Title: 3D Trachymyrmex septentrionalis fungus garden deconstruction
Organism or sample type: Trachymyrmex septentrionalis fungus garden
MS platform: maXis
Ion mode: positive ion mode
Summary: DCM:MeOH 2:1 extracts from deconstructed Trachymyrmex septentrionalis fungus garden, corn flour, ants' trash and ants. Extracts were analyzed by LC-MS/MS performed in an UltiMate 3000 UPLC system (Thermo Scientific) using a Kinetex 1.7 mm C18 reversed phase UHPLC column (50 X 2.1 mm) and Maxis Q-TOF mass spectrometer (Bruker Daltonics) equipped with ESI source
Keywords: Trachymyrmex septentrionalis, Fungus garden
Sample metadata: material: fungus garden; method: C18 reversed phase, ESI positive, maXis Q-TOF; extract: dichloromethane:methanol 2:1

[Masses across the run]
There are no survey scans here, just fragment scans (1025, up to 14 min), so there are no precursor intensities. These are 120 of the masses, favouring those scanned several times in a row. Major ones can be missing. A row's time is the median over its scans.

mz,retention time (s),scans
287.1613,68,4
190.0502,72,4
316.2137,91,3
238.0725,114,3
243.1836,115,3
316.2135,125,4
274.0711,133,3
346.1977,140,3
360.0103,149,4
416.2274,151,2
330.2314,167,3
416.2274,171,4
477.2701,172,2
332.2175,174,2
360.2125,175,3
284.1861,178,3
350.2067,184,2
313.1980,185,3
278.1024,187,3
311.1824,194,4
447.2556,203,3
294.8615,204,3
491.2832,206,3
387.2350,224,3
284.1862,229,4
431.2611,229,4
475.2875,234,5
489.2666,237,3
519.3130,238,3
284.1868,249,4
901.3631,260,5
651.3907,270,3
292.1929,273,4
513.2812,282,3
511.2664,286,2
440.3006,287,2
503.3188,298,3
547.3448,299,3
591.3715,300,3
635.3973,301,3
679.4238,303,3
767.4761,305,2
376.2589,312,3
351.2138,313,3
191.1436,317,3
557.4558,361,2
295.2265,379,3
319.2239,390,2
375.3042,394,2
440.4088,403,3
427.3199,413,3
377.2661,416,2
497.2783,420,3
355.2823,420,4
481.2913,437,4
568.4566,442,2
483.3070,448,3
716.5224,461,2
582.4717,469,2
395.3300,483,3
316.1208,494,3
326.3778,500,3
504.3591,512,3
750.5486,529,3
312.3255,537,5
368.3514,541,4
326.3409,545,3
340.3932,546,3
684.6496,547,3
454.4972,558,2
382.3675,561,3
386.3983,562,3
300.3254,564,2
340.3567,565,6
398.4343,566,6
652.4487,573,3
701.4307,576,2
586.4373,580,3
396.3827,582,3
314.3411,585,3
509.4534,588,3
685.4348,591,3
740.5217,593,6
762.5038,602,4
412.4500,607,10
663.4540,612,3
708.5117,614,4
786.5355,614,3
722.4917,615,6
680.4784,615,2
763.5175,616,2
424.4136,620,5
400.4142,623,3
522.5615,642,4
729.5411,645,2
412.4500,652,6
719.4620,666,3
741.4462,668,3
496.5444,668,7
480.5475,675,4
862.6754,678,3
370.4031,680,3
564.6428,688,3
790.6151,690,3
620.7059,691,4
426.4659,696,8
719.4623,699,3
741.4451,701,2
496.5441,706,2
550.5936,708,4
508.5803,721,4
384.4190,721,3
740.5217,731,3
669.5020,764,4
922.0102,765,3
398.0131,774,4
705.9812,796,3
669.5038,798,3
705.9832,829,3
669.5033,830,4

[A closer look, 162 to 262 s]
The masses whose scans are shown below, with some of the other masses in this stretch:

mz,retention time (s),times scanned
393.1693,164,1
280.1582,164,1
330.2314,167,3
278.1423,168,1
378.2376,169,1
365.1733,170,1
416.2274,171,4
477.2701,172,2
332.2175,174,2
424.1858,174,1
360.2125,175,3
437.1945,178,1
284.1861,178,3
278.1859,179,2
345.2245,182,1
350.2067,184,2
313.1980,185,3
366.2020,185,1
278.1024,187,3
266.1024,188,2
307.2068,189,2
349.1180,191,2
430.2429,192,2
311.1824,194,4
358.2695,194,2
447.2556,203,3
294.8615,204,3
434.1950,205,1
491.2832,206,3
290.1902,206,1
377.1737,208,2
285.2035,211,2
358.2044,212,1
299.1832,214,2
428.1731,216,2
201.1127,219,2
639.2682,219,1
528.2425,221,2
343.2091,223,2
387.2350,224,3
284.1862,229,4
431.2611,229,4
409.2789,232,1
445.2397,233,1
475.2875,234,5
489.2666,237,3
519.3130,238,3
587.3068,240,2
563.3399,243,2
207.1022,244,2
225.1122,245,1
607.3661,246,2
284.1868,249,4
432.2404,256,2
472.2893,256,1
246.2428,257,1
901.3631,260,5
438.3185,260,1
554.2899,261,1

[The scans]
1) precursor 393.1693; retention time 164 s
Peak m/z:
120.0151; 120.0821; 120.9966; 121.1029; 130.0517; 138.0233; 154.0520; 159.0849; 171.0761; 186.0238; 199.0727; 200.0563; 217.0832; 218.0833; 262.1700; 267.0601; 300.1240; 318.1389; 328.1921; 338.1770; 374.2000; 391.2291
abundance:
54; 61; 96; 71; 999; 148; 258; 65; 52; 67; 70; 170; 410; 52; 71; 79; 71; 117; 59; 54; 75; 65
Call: Likely formula C16H28N2O7S ([M+H]+, ion C16H29N2O7S+). (p = 0.94). Class: Carboxylic acids and derivatives.
Peaks:
  120.0821: C8H10N+
  120.9966: C3H5O3S+
  138.0233: C3H8NO3S+
  154.0520: C10H6N2+•
  159.0849: C8H15OS+
  171.0761: C7H11N2O3+
  186.0238: C7H8NO3S+
  199.0727: C8H11N2O4+
  200.0563: C8H10NO5+
  217.0832: C8H13N2O5+
  318.1389: C14H24NO5S+ (C2H5NO2 lost)

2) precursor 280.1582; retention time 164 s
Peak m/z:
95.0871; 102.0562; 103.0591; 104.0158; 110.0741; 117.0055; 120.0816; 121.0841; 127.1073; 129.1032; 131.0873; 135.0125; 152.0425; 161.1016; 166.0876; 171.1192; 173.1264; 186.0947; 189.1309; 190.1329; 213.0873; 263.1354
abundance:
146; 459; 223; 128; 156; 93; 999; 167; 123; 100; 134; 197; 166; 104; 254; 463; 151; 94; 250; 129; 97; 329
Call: Low-mass fragments fit 120.0816 C8H10N+, 102.0562 C4H8NO2+. Commonly read as 120.0816 (phenylalanine immonium), though other structures fit. Formula: undetermined. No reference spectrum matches.

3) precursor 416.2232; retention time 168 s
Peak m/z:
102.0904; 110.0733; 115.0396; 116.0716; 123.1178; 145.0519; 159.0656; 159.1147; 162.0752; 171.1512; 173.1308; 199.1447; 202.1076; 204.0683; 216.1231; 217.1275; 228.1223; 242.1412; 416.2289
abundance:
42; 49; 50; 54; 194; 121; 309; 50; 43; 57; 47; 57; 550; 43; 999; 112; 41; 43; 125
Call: Low-mass fragments fit 123.1178 C9H15+, 116.0716 C5H10NO2+, 115.0396 C5H7O3+. Formula: undetermined. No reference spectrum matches.

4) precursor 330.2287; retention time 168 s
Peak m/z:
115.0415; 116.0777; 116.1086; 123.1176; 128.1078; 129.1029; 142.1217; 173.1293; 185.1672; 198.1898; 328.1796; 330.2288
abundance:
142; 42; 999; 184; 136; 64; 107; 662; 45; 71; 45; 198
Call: Ion formula probably C17H32NO5+. This scan alone may not settle the call. Much of the strong signal is not assigned to this ion.

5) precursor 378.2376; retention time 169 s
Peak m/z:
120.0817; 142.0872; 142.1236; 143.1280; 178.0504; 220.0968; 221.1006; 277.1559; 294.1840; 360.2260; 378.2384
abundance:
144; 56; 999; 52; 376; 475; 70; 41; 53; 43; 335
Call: Ion formula probably C20H32N3O4+. (p = 0.68).
Peaks:
  120.0817: C8H10N+
  142.0872: C7H12NO2+
  142.1236: C8H16NO+
  178.0504: C9H8NO3+
  220.0968: C12H14NO3+
  277.1559: C15H21N2O3+
  378.2384: C20H32N3O4+ precursor

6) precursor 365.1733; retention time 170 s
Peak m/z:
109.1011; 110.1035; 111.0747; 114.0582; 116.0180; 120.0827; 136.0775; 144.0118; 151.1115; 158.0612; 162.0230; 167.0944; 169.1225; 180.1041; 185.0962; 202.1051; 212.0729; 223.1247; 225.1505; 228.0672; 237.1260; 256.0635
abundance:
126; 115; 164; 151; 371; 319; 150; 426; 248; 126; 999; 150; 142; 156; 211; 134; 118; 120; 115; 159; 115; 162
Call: Ion formula probably C15H29N2O6S+. This scan alone may not settle the call. (p = 0.72).
Peaks:
  109.1011: C8H13+
  116.0180: C4H6NOS+
  144.0118: C5H6NO2S+
  151.1115: C10H15O+
  158.0612: C10H8NO+
  162.0230: C5H8NO3S+
  167.0944: C9H13NO2+•
  169.1225: C10H17O2+
  185.0962: C13H13O+
  225.1505: C13H21O3+
  237.1260: C9H21N2O3S+

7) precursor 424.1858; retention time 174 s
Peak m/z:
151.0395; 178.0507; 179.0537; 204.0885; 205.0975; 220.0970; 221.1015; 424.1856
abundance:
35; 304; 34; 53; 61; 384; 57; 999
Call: Likely formula C23H25N3O5 ([M+H]+, ion C23H26N3O5+). (p = 0.82).
Peaks:
  151.0395: C8H7O3+
  178.0507: C9H8NO3+
  204.0885: C8H14NO5+
  205.0975: C11H13N2O2+
  220.0970: C12H14NO3+
  424.1856: C23H26N3O5+ precursor

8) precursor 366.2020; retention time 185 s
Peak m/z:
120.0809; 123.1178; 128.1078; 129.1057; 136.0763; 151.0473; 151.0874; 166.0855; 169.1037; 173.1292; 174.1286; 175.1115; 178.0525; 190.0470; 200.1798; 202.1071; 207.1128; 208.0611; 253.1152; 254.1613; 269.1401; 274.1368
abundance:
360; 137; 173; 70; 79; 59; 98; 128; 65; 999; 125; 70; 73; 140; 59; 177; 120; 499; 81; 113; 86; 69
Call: Likely formula C18H27N3O5 ([M+H]+, ion C18H28N3O5+). (p = 0.89).
Chance of each structure for C18H27N3O5 [M+H]+:
  Leu-Ser-Phe, CC(C)CC(N)C(=O)NC(CO)C(=O)NC(Cc1ccccc1)C(=O)O: 0.26
  Ser-Leu-Phe, CC(C)CC(NC(=O)C(N)CO)C(=O)NC(Cc1ccccc1)C(=O)O: 0.08
  Ile-Ser-Phe, CCC(C)C(N)C(=O)NC(CO)C(=O)NC(Cc1ccccc1)C(=O)O: 0.03
  something else: 0.63
Peaks:
  120.0809: C8H10N+
  123.1178: C9H15+
  128.1078: C7H14NO+
  136.0763: C8H10NO+
  151.0874: C8H11N2O+
  173.1292: C8H17N2O2+
  174.1286: C12H16N+
  175.1115: C12H15O+
  190.0470: C5H8N3O5+
  202.1071: C9H16NO4+
  207.1128: C11H15N2O2+
  208.0611: C10H10NO4+
  269.1401: C14H21O5+ (C4H7N3 lost)

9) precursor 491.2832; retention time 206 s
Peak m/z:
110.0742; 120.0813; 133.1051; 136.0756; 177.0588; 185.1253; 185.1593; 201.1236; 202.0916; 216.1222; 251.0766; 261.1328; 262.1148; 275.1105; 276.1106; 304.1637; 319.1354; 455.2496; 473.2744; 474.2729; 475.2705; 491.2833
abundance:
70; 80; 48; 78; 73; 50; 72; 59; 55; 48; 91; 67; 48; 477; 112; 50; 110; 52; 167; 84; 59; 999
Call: Precursor loses H2O to 473.2744. Low-mass fragments fit 120.0813 C8H10N+. Commonly read as 120.0813 (phenylalanine immonium), though other structures fit. Formula: undetermined. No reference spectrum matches.

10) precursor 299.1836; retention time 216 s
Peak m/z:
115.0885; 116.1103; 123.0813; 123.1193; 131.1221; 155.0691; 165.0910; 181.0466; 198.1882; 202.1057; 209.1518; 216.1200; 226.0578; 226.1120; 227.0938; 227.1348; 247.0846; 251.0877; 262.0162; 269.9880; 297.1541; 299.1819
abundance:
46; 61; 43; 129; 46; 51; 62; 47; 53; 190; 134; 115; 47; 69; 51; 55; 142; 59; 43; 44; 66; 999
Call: Formula: undetermined. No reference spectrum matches.

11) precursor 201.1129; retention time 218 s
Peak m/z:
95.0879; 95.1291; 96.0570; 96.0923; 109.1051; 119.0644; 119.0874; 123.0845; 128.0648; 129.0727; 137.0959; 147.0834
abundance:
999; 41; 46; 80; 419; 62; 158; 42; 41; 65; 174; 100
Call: Ion formula probably C10H17O4+. This scan alone may not settle the call. Much of the strong signal is not assigned to this ion.

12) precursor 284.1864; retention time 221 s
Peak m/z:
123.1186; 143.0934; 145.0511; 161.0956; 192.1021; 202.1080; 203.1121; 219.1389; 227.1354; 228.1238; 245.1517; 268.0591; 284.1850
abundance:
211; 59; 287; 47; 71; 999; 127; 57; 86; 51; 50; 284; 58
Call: Ion formula probably C15H26NO4+. (p = 0.58).
Peaks:
  145.0511: C6H9O4+
  202.1080: C9H16NO4+ (C6H10 lost)
  219.1389: C14H19O2+
  228.1238: C11H18NO4+ (C4H8 lost)
  284.1850: C15H26NO4+ precursor

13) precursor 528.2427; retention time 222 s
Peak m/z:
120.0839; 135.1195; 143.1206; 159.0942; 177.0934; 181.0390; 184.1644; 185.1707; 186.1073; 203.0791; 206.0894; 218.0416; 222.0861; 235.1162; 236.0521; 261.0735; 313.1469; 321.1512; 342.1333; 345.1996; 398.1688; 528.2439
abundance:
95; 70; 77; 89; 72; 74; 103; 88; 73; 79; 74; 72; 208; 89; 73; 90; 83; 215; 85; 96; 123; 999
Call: Likely formula C24H35N5O7 ([M+Na]+, ion C24H35N5NaO7+). (p = 0.85). Class: Carboxylic acids and derivatives. This scan alone may not settle the call.
Peaks:
  218.0416: C6H8N3O6+
  222.0861: C8H13N3NaO3+
  235.1162: C9H16N4NaO2+
  236.0521: C6H10N3O7+
  321.1512: C21H21O3+
  528.2439: C24H35N5NaO7+ precursor

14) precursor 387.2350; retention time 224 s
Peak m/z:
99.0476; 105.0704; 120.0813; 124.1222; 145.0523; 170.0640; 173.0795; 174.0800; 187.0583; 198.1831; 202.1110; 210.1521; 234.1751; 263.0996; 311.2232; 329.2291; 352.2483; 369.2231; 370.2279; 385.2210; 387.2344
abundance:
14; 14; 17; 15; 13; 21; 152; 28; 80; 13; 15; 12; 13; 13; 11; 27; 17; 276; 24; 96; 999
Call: Composition C18H36NaO7+; not identified further. This scan alone may not settle the call.

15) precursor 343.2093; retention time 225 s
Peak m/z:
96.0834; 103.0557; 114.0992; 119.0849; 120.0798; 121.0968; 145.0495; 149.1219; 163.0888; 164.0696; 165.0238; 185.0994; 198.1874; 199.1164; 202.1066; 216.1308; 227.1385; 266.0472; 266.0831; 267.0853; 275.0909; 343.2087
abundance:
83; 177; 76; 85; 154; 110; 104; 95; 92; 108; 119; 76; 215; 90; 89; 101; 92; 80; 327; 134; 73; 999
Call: Low-mass fragments fit 121.0968 C4H13N2O2+, 103.0557 C8H7+. Formula: undetermined. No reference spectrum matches.

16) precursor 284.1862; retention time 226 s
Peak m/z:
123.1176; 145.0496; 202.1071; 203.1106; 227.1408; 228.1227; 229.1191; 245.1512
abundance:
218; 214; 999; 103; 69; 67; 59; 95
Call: Composition C15H26NO4+; not identified further. This scan alone may not settle the call. (p = 0.92).
Peaks:
  123.1176: C9H15+
  145.0496: C6H9O4+
  202.1071: C9H16NO4+ (C6H10 lost)
  228.1227: C11H18NO4+ (C4H8 lost)

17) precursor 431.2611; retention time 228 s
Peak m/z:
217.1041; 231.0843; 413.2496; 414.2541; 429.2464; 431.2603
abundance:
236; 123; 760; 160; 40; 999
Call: Likely formula C20H40O8 ([M+Na]+, ion C20H40NaO8+). This scan alone may not settle the call. (p = 0.76).
Peaks:
  217.1041: C8H18NaO5+
  231.0843: C8H16NaO6+
  413.2496: C20H38NaO7+ (H2O lost)
  431.2603: C20H40NaO8+ precursor

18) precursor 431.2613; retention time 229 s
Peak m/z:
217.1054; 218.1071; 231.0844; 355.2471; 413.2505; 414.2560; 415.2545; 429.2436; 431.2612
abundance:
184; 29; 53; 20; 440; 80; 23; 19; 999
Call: Likely formula C20H40O8 ([M+Na]+, ion C20H40NaO8+). This scan alone may not settle the call. (p = 0.76).
Peaks:
  217.1054: C8H18NaO5+
  231.0844: C8H16NaO6+
  413.2505: C20H38NaO7+ (H2O lost)
  431.2612: C20H40NaO8+ precursor

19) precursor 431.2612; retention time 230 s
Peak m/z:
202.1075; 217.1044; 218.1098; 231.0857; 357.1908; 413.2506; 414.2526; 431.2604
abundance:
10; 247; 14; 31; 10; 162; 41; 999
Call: Likely formula C20H40O8 ([M+Na]+, ion C20H40NaO8+). This scan alone may not settle the call. (p = 0.76).
Peaks:
  217.1044: C8H18NaO5+
  357.1908: C16H30NaO7+ (C4H10O lost)
  413.2506: C20H38NaO7+ (H2O lost)
  431.2604: C20H40NaO8+ precursor

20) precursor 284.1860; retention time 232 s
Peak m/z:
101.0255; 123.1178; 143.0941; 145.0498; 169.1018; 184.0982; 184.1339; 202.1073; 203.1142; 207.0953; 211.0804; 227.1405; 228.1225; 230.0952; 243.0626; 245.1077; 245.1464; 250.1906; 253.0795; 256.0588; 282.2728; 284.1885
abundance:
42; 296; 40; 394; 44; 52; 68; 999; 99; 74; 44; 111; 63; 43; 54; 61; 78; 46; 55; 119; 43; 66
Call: Ion formula probably C15H26NO4+. (p = 0.80).
Peaks:
  123.1178: C9H15+
  145.0498: C6H9O4+
  169.1018: C13H13+
  184.0982: C9H14NO3+
  184.1339: C10H18NO2+
  202.1073: C9H16NO4+ (C6H10 lost)
  228.1225: C11H18NO4+ (C4H8 lost)
  284.1885: C15H26NO4+ precursor

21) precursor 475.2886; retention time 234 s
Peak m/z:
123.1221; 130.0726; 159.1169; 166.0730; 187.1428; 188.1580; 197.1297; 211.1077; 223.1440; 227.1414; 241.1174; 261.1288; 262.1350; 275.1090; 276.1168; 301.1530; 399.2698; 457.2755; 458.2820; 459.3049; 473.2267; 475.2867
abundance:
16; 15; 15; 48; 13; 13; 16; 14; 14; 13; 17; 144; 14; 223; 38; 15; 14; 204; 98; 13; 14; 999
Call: Low-mass fragments fit 159.1169 C12H15+. Formula: undetermined. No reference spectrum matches.

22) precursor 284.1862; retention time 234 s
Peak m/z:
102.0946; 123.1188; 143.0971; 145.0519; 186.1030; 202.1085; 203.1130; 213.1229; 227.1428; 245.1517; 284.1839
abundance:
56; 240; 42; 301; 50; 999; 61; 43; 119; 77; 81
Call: Ion formula probably C15H26NO4+. This scan alone may not settle the call. (p = 0.79).
Peaks:
  145.0519: C9H7NO+•
  202.1085: C9H16NO4+ (C6H10 lost)
  284.1839: C15H26NO4+ precursor

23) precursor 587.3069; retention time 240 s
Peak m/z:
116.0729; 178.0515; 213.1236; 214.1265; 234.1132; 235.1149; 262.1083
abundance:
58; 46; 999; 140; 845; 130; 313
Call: Likely formula C30H42N4O8 ([M+H]+, ion C30H43N4O8+). This ion alone may not settle the call. (p = 0.86).
Peaks:
  178.0515: C9H8NO3+
  213.1236: C10H17N2O3+
  234.1132: C13H16NO3+
  262.1083: C14H16NO4+

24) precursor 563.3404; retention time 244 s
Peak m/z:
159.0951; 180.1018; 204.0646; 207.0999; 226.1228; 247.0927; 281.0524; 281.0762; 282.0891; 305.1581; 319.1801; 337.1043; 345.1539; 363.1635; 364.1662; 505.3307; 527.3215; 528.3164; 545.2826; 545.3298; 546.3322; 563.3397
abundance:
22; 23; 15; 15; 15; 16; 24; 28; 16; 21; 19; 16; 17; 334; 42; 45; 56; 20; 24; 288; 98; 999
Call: Precursor loses H2O to 545.3298, 2 H2O to 527.3215. Formula: undetermined. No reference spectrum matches.

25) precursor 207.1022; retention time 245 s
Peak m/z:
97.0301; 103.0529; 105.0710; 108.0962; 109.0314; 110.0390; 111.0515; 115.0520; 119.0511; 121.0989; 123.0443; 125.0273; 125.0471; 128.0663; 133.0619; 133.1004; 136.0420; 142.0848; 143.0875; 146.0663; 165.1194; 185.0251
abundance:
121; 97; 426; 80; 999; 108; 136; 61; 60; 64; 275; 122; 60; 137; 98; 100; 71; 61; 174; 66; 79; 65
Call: Ion formula probably C12H15O3+. Much of the strong signal is not assigned to this ion.

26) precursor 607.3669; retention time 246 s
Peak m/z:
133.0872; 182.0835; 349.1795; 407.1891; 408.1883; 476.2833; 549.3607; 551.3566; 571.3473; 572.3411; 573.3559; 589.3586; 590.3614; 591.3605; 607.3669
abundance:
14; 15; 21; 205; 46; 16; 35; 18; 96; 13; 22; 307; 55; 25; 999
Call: Precursor loses H2O to 589.3586, 2 H2O to 571.3473. Formula: undetermined. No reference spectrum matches.

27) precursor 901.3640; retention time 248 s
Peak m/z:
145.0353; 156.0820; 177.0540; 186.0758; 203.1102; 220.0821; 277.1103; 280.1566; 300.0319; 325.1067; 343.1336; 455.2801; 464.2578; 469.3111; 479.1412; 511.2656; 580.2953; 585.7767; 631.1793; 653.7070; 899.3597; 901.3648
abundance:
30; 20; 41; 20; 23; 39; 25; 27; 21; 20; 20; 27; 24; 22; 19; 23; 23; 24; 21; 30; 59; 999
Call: Ion formula probably C48H54N4NaO12+. This ion alone may not settle the call. (p = 0.71).
Peaks:
  156.0820: C11H10N+
  186.0758: C8H12NO4+
  220.0821: C8H14NO6+
  277.1103: C16H13N4O+
  280.1566: C15H22NO4+
  901.3648: C48H54N4NaO12+ precursor

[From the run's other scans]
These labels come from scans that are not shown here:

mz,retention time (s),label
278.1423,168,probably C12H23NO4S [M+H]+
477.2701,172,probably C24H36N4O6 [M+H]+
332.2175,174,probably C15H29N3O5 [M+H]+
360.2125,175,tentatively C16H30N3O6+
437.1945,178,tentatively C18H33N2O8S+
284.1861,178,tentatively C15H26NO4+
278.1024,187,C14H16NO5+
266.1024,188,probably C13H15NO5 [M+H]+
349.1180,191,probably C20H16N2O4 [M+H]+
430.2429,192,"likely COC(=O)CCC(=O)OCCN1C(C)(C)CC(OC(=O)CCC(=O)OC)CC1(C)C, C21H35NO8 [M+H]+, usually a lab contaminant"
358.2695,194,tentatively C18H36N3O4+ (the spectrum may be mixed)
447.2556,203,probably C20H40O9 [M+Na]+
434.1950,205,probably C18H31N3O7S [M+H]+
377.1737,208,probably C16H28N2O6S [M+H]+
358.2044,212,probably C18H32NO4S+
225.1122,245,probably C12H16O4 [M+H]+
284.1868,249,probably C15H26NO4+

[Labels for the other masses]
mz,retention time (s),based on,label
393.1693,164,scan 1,probably C16H28N2O7S [M+H]+
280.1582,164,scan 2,unknown
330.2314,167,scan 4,tentatively C17H32NO5+ (the spectrum may be mixed)
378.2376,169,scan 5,tentatively C20H32N3O4+
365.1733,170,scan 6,tentatively C15H29N2O6S+
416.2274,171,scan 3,unknown
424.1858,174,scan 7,probably C23H25N3O5 [M+H]+
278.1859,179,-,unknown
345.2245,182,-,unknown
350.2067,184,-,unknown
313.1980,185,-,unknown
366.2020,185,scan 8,probably C18H27N3O5 [M+H]+
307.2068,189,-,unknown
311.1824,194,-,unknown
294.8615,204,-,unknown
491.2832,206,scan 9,unknown
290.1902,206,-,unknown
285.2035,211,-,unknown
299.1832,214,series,"likely an ethoxylated polymer, one of a series 44.026 Da apart in neutral mass"
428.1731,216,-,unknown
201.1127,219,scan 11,tentatively C10H17O4+ (the spectrum may be mixed)
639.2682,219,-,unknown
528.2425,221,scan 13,probably C24H35N5O7 [M+Na]+
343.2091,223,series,"likely an ethoxylated polymer, one of a series 44.026 Da apart in neutral mass"
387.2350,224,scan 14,"probably C18H36NaO7+, in a PEG-type series, so probably a contaminant"
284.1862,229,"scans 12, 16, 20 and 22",tentatively C15H26NO4+
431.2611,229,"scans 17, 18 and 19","probably C20H40O8 [M+Na]+, in a PEG-type series, so probably a contaminant"
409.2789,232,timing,"probably [M+H]+ of the molecule that gives 431.2611 (C20H40O8), in a PEG-type series, so probably a contaminant"
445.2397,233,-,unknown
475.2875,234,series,"likely an ethoxylated polymer, one of a series 44.026 Da apart in neutral mass"
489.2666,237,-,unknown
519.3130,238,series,"likely an ethoxylated polymer, one of a series 44.026 Da apart in neutral mass"
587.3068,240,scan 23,probably C30H42N4O8 [M+H]+
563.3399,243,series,"likely an ethoxylated polymer, one of a series 44.026 Da apart in neutral mass"
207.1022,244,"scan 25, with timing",probably [M+H-H2O]+ of the molecule that gives 225.1122 (C12H16O4)
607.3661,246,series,"likely an ethoxylated polymer, one of a series 44.026 Da apart in neutral mass"
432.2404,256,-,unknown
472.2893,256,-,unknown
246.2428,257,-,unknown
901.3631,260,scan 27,tentatively C48H54N4NaO12+
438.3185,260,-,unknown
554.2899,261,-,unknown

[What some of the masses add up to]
- At 229 s, 2 masses probably come from one molecule, C20H40O8, in a PEG-type series, so probably a contaminant: 431.2611 [M+Na]+ and 409.2789 [M+H]+.
- At 245 s, 2 masses probably come from one molecule, C12H16O4: 225.1122 [M+H]+ and 207.1022 [M+H-H2O]+.